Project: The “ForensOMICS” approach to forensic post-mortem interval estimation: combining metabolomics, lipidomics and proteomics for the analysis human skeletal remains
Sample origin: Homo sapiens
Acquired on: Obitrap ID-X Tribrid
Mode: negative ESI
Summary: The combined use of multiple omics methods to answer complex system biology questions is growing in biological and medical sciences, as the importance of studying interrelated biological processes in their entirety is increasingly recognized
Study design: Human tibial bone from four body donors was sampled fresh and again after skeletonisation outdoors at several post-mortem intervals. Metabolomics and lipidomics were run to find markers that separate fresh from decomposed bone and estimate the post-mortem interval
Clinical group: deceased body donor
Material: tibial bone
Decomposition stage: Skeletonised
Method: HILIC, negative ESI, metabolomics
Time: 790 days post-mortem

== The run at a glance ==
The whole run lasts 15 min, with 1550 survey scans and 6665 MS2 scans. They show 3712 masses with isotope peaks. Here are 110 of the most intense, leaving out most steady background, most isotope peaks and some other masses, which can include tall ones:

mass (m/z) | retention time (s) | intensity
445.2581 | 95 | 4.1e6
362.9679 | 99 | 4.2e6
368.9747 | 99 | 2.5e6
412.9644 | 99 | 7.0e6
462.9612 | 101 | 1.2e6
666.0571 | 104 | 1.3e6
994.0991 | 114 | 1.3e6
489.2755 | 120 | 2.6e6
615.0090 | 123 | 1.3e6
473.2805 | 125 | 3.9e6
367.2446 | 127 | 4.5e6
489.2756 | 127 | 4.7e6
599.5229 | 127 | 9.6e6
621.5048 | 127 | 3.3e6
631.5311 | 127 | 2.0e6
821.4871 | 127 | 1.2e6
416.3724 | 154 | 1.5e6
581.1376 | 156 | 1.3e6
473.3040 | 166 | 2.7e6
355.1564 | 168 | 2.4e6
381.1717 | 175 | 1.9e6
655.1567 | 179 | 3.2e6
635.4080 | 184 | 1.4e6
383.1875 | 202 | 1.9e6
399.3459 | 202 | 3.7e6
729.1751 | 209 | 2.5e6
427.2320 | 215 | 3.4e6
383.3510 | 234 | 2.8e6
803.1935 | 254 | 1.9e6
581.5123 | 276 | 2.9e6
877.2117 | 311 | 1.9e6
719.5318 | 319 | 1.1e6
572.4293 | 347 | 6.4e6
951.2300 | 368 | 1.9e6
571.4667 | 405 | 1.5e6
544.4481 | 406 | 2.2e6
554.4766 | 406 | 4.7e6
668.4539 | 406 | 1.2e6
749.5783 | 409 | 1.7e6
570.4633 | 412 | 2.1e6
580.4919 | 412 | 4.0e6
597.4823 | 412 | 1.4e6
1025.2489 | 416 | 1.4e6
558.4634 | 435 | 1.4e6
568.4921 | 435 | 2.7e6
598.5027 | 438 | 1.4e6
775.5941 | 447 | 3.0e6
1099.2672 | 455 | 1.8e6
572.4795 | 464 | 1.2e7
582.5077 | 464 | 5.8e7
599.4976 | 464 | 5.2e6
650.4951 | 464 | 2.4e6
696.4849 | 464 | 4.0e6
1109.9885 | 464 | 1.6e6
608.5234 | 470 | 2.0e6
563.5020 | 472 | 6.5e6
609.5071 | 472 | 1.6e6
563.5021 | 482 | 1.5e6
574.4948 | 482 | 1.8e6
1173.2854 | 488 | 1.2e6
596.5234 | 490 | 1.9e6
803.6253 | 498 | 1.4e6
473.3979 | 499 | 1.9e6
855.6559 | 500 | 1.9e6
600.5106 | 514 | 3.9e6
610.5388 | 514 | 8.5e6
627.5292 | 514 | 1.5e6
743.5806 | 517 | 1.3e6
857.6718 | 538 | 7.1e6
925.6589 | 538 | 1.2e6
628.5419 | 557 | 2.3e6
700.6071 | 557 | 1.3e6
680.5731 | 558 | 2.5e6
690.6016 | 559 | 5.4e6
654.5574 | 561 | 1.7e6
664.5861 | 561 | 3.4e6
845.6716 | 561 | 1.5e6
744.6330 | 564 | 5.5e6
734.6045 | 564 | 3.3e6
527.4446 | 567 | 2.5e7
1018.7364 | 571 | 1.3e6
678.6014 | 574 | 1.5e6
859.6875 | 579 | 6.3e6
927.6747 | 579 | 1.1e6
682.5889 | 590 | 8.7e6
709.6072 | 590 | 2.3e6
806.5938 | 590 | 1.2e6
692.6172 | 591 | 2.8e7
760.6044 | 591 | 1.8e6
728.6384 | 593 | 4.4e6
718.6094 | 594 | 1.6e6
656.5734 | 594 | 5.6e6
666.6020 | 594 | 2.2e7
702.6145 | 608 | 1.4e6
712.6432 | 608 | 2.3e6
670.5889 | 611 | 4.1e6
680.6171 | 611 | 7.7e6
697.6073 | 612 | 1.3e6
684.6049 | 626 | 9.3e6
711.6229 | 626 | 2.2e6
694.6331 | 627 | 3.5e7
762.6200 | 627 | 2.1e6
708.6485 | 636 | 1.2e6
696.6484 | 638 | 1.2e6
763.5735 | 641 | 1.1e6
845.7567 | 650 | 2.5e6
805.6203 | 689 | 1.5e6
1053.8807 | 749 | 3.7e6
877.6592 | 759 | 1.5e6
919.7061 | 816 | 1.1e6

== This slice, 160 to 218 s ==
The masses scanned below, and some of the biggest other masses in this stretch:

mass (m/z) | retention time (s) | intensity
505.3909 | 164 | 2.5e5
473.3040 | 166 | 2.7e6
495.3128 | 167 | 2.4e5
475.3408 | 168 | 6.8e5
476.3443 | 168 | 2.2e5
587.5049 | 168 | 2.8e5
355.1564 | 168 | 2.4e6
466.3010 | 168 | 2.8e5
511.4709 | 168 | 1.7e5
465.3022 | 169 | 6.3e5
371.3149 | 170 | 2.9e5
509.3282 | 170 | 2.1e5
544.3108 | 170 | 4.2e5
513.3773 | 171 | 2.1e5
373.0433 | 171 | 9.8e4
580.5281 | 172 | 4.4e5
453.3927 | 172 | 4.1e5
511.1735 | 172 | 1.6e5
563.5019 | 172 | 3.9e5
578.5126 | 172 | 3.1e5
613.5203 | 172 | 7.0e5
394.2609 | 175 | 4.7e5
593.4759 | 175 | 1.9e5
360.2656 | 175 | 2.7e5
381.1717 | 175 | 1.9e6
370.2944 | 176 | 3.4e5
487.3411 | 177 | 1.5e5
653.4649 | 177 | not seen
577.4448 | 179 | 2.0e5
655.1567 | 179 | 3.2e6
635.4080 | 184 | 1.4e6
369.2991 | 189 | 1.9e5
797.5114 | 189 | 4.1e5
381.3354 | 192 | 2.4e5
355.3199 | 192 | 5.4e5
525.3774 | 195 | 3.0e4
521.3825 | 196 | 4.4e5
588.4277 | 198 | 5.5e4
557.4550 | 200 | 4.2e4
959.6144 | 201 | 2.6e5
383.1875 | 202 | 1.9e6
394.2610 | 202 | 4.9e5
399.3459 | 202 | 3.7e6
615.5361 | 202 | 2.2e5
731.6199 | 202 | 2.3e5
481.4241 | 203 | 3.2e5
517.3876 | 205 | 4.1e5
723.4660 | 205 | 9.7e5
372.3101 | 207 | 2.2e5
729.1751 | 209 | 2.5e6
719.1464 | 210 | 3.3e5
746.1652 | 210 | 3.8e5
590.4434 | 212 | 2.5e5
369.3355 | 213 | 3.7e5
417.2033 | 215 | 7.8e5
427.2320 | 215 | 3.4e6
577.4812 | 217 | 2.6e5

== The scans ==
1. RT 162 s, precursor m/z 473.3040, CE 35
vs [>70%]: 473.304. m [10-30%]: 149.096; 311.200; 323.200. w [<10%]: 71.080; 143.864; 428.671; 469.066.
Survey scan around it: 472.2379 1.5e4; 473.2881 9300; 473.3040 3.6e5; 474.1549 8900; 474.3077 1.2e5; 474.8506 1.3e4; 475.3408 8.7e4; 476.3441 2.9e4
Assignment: Composition C32H41O3-; not identified further. Estimated probability 0.98. Class: Benzene and substituted derivatives.
Peak formulas, by exact mass:
149.096 C10H13O-
311.200 C21H27O2-
323.200 C22H27O2-
473.304 C32H41O3- (precursor)

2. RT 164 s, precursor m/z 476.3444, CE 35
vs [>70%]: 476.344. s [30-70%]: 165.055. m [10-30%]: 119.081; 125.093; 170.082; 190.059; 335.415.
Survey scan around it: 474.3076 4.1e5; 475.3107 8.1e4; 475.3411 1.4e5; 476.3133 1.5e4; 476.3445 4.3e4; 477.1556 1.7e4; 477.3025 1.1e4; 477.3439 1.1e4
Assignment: Best ion formula, uncertain: C29H47O5-. The selected precursor is its M+1 isotope peak.

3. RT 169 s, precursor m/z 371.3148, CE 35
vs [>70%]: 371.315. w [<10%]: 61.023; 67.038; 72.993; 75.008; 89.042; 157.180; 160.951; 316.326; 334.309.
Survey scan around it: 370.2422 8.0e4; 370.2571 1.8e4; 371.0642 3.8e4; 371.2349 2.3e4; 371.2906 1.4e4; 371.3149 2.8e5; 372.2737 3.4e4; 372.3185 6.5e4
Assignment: No confident match or formula.

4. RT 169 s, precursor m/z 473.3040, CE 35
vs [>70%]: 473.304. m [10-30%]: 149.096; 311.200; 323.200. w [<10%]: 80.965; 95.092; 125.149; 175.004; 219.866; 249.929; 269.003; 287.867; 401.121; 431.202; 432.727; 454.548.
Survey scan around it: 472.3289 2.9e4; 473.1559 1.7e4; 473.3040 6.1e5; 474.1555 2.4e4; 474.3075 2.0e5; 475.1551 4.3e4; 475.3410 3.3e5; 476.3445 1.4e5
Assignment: Composition C32H41O3-; not identified further. Estimated probability 0.99. Class: Benzene and substituted derivatives.
Peak formulas, by exact mass:
149.096 C10H13O-
311.200 C21H27O2-
323.200 C22H27O2-
473.304 C32H41O3- (precursor)

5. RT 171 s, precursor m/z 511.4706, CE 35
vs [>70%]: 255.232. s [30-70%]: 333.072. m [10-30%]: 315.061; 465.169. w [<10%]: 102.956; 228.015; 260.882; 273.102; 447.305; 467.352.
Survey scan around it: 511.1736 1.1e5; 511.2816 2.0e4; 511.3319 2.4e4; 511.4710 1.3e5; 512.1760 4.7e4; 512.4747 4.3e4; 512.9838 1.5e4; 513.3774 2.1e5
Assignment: Composition C32H63O4-; not identified further. Estimated probability 0.97.
Peak formulas, by exact mass:
255.232 C16H31O2-

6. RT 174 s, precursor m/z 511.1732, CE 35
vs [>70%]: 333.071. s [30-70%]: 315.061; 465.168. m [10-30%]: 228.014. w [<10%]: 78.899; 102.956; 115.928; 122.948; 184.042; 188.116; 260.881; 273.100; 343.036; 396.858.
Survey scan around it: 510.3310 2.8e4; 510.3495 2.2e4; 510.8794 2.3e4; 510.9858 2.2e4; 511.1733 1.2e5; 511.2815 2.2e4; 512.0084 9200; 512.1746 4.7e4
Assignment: Precursor loses CH2O2 to 465.168. Candidate ion formulas, none certain: C27H31N2O4S2- 0.21.

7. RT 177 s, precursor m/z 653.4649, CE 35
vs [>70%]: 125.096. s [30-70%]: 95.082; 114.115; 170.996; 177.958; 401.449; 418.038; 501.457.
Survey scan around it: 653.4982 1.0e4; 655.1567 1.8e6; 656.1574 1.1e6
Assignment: Composition C37H65O9-; not identified further. A better scan would help confirm this. Some main peaks are unassigned, so the spectrum may be mixed.

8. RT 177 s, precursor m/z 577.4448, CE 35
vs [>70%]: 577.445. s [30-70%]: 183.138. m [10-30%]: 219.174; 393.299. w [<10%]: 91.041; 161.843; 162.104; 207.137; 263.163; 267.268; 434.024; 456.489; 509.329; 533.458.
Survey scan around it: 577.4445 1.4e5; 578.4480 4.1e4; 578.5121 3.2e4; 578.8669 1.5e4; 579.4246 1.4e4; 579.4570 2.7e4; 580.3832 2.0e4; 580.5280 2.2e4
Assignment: Precursor loses CO2 to 533.458. Candidate ion formulas, none certain: C35H61O6- 0.66. The first would be C35H62O6 as [M-H]-. If C35H61O6-: peaks explained: 533.458 C34H61O4-, 393.299 C24H41O4-, 267.268 C18H35O-, 263.163 C16H23O3-, 219.174 C15H23O-, 207.137 C13H19O2-, 183.138 C11H19O2-, 91.041 C3H7O3-.

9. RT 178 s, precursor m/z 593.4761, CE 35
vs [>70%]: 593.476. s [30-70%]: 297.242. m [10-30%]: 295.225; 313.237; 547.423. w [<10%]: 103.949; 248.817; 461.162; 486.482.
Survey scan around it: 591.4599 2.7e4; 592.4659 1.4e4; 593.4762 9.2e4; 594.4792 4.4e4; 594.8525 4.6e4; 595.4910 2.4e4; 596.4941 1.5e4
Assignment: Composition C36H65O6-; not identified further. Estimated probability 0.93. Class: Fatty Acyls.
Peak formulas, by exact mass:
295.225 C18H31O3-
297.242 C18H33O3-
313.237 C18H33O4-
593.476 C36H65O6- (precursor)

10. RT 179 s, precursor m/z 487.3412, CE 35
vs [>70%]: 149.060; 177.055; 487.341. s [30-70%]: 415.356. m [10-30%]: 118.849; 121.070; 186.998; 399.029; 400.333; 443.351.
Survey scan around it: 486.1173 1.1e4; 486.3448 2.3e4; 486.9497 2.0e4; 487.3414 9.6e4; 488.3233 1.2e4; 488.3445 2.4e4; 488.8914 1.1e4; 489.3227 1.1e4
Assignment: C30H47O5-; most likely C30H48O5 as [M-H]-. No structure assigned. Estimated probability 0.98. Class: Prenol lipids.
Peak formulas, by exact mass:
149.060 C9H9O2-
177.055 C10H9O3-
415.356 C28H47O2- (loss of C2O3)
443.351 C29H47O3- (loss of CO2)
487.341 C30H47O5- (precursor)

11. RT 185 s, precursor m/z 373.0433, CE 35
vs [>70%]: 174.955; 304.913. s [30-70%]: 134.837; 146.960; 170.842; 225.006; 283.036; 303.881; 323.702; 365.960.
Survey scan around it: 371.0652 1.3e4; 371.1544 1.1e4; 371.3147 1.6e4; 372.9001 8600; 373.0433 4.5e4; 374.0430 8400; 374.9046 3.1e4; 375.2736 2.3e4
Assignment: Reads as inorganic or metal-containing ion. Estimated probability 0.65.

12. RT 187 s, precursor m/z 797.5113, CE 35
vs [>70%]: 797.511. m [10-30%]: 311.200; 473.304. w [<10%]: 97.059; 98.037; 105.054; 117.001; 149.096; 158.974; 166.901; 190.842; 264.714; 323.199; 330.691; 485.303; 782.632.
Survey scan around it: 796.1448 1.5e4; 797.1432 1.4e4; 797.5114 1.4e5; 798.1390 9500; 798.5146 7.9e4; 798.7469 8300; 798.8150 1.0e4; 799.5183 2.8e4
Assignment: Best ion formula, uncertain: C54H69O5-. Estimated probability 0.86.
Peak formulas, by exact mass:
105.054 C4H9O3-
149.096 C10H13O-
311.200 C21H27O2-
323.199 C22H27O2-
473.304 C32H41O3-
485.303 C33H41O3-
797.511 C54H69O5- (precursor)

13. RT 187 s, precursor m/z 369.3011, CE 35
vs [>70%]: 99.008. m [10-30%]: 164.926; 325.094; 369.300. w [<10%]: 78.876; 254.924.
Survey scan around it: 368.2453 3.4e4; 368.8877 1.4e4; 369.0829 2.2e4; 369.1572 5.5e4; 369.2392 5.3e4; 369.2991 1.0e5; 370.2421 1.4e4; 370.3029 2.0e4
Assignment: C22H41O4-; most likely C22H42O4 as [M-H]-. No structure assigned. Estimated probability 0.88. The spectrum may be mixed.
Possible structures for C22H42O4 [M-H]- (probability):
4-octadecoxy-4-oxobutanoic acid, CCCCCCCCCCCCCCCCCCOC(=O)CCC(=O)O 0.39
4-(16-methylheptadecoxy)-4-oxobutanoic acid, CC(C)CCCCCCCCCCCCCCCOC(=O)CCC(=O)O 0.16
other 0.45
Peak formulas, by exact mass:
99.008 C4H3O3-
369.300 C22H41O4- (precursor)

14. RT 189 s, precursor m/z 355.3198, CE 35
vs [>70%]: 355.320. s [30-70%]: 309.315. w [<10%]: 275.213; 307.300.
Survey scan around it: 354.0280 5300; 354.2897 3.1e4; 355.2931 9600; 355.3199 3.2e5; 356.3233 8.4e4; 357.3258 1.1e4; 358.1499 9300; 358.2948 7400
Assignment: Composition C22H43O3-; not identified further. Estimated probability 0.94.
Peak formulas, by exact mass:
307.300 C21H39O- (loss of CH4O2)
309.315 C21H41O- (loss of CH2O2)
355.320 C22H43O3- (precursor)

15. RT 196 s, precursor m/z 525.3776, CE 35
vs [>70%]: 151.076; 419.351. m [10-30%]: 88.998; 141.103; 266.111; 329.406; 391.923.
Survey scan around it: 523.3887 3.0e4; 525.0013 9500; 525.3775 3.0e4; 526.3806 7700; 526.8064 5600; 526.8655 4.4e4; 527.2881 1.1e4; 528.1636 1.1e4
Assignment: Composition C30H53O7-; not identified further. A better scan would help confirm this. Estimated probability 0.97.
Peak formulas, by exact mass:
151.076 C9H11O2-
419.351 C27H47O3-

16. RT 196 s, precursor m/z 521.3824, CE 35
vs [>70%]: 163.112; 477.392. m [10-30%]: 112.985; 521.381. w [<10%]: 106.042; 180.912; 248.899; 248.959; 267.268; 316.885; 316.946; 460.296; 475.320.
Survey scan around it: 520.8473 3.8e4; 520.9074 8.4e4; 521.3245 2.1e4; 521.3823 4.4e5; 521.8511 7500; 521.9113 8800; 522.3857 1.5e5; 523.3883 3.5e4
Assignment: Best ion formula, uncertain: C31H53O6-. Estimated probability 0.67.
Peak formulas, by exact mass:
163.112 C11H15O-
267.268 C18H35O-
477.392 C30H53O4- (loss of CO2)
521.381 C31H53O6- (precursor)

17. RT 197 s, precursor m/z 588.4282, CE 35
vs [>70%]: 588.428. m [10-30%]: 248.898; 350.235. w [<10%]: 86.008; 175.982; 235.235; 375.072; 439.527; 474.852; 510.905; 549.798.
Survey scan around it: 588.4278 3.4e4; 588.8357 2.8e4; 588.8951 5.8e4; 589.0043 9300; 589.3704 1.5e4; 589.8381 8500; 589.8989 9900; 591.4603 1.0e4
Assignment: Composition C32H62NO6S-; not identified further. A better scan would help confirm this. The spectrum may be mixed.

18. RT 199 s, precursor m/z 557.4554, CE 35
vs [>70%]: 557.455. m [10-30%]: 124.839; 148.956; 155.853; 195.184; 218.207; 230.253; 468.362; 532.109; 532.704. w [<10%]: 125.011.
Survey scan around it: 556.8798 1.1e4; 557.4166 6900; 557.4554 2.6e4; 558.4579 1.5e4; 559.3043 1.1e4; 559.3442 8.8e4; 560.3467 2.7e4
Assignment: Best ion formula, uncertain: C36H61O4-. A better scan would help confirm this.

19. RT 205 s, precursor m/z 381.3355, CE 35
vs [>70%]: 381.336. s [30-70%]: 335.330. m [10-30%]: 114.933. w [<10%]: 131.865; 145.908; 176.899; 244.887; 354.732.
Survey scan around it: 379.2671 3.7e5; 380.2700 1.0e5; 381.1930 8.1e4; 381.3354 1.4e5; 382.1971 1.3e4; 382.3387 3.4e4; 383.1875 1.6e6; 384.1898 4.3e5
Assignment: Best ion formula, uncertain: C24H45O3-. A better scan would help confirm this.

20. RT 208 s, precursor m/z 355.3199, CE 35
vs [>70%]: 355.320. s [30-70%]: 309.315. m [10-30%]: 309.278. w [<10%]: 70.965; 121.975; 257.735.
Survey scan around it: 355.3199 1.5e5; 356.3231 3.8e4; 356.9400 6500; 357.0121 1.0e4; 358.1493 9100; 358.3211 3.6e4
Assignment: Composition C22H43O3-; not identified further. Estimated probability 0.96. Class: Fatty Acyls.
Peak formulas, by exact mass:
309.278 C20H37O2- (loss of C2H6O)
309.315 C21H41O- (loss of CH2O2)
355.320 C22H43O3- (precursor)

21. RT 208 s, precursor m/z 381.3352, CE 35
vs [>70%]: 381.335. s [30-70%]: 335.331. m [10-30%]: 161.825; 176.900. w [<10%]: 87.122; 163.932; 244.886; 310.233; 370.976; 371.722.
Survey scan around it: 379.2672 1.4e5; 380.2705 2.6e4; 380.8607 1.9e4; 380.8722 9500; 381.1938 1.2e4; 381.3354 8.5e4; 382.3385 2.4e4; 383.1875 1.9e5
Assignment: Best ion formula, uncertain: C24H45O3-. A better scan would help confirm this.

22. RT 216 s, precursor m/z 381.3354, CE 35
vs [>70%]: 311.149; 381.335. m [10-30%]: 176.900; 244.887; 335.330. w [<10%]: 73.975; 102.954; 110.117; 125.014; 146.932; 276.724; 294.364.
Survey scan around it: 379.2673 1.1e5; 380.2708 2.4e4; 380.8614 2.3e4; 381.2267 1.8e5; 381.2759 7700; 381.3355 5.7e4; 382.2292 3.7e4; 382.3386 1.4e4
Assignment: Composition C24H45O3-; not identified further. Another ion of the same compound would help confirm this. The spectrum may be mixed.

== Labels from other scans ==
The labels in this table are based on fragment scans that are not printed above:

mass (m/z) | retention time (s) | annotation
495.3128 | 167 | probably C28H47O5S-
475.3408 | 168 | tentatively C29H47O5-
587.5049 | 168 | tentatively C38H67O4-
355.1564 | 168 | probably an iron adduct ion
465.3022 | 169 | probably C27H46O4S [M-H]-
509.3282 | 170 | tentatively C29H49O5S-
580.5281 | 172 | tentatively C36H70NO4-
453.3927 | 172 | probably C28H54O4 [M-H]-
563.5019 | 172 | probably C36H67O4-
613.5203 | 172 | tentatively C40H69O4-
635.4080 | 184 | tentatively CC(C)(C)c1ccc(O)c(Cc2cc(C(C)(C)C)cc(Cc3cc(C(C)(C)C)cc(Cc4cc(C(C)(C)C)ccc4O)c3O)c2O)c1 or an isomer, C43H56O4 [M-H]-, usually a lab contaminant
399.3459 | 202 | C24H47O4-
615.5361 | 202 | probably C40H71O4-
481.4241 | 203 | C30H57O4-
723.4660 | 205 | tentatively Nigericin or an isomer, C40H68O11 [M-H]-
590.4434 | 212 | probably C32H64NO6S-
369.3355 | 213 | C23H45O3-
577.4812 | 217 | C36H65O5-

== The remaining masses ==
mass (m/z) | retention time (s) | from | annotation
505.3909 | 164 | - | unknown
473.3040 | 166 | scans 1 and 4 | C32H41O3-
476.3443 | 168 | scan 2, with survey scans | probably an isotope peak of 475.3408
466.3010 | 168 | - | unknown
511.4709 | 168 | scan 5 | C32H63O4-
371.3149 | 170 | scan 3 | unknown
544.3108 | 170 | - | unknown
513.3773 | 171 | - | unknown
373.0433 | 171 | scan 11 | probably an inorganic or metal-containing ion
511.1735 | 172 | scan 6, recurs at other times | unknown (perhaps background, or a peak's tail)
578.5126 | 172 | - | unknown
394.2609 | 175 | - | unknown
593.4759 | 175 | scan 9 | C36H65O6-
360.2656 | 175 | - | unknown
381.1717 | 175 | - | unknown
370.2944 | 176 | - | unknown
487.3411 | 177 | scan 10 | probably C30H48O5 [M-H]-
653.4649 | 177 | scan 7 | probably C37H65O9- (the spectrum may be mixed) (not in the survey scan, so doubtful)
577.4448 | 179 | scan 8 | unknown
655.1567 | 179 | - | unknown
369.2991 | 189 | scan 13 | probably C22H42O4 [M-H]- (the spectrum may be mixed)
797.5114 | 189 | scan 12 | tentatively C54H69O5-
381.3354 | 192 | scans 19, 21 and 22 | tentatively C24H45O3-
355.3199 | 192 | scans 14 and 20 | C22H43O3-
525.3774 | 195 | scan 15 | probably C30H53O7-
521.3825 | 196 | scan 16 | tentatively C31H53O6-
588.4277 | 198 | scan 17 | probably C32H62NO6S- (the spectrum may be mixed)
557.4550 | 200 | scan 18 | tentatively C36H61O4-
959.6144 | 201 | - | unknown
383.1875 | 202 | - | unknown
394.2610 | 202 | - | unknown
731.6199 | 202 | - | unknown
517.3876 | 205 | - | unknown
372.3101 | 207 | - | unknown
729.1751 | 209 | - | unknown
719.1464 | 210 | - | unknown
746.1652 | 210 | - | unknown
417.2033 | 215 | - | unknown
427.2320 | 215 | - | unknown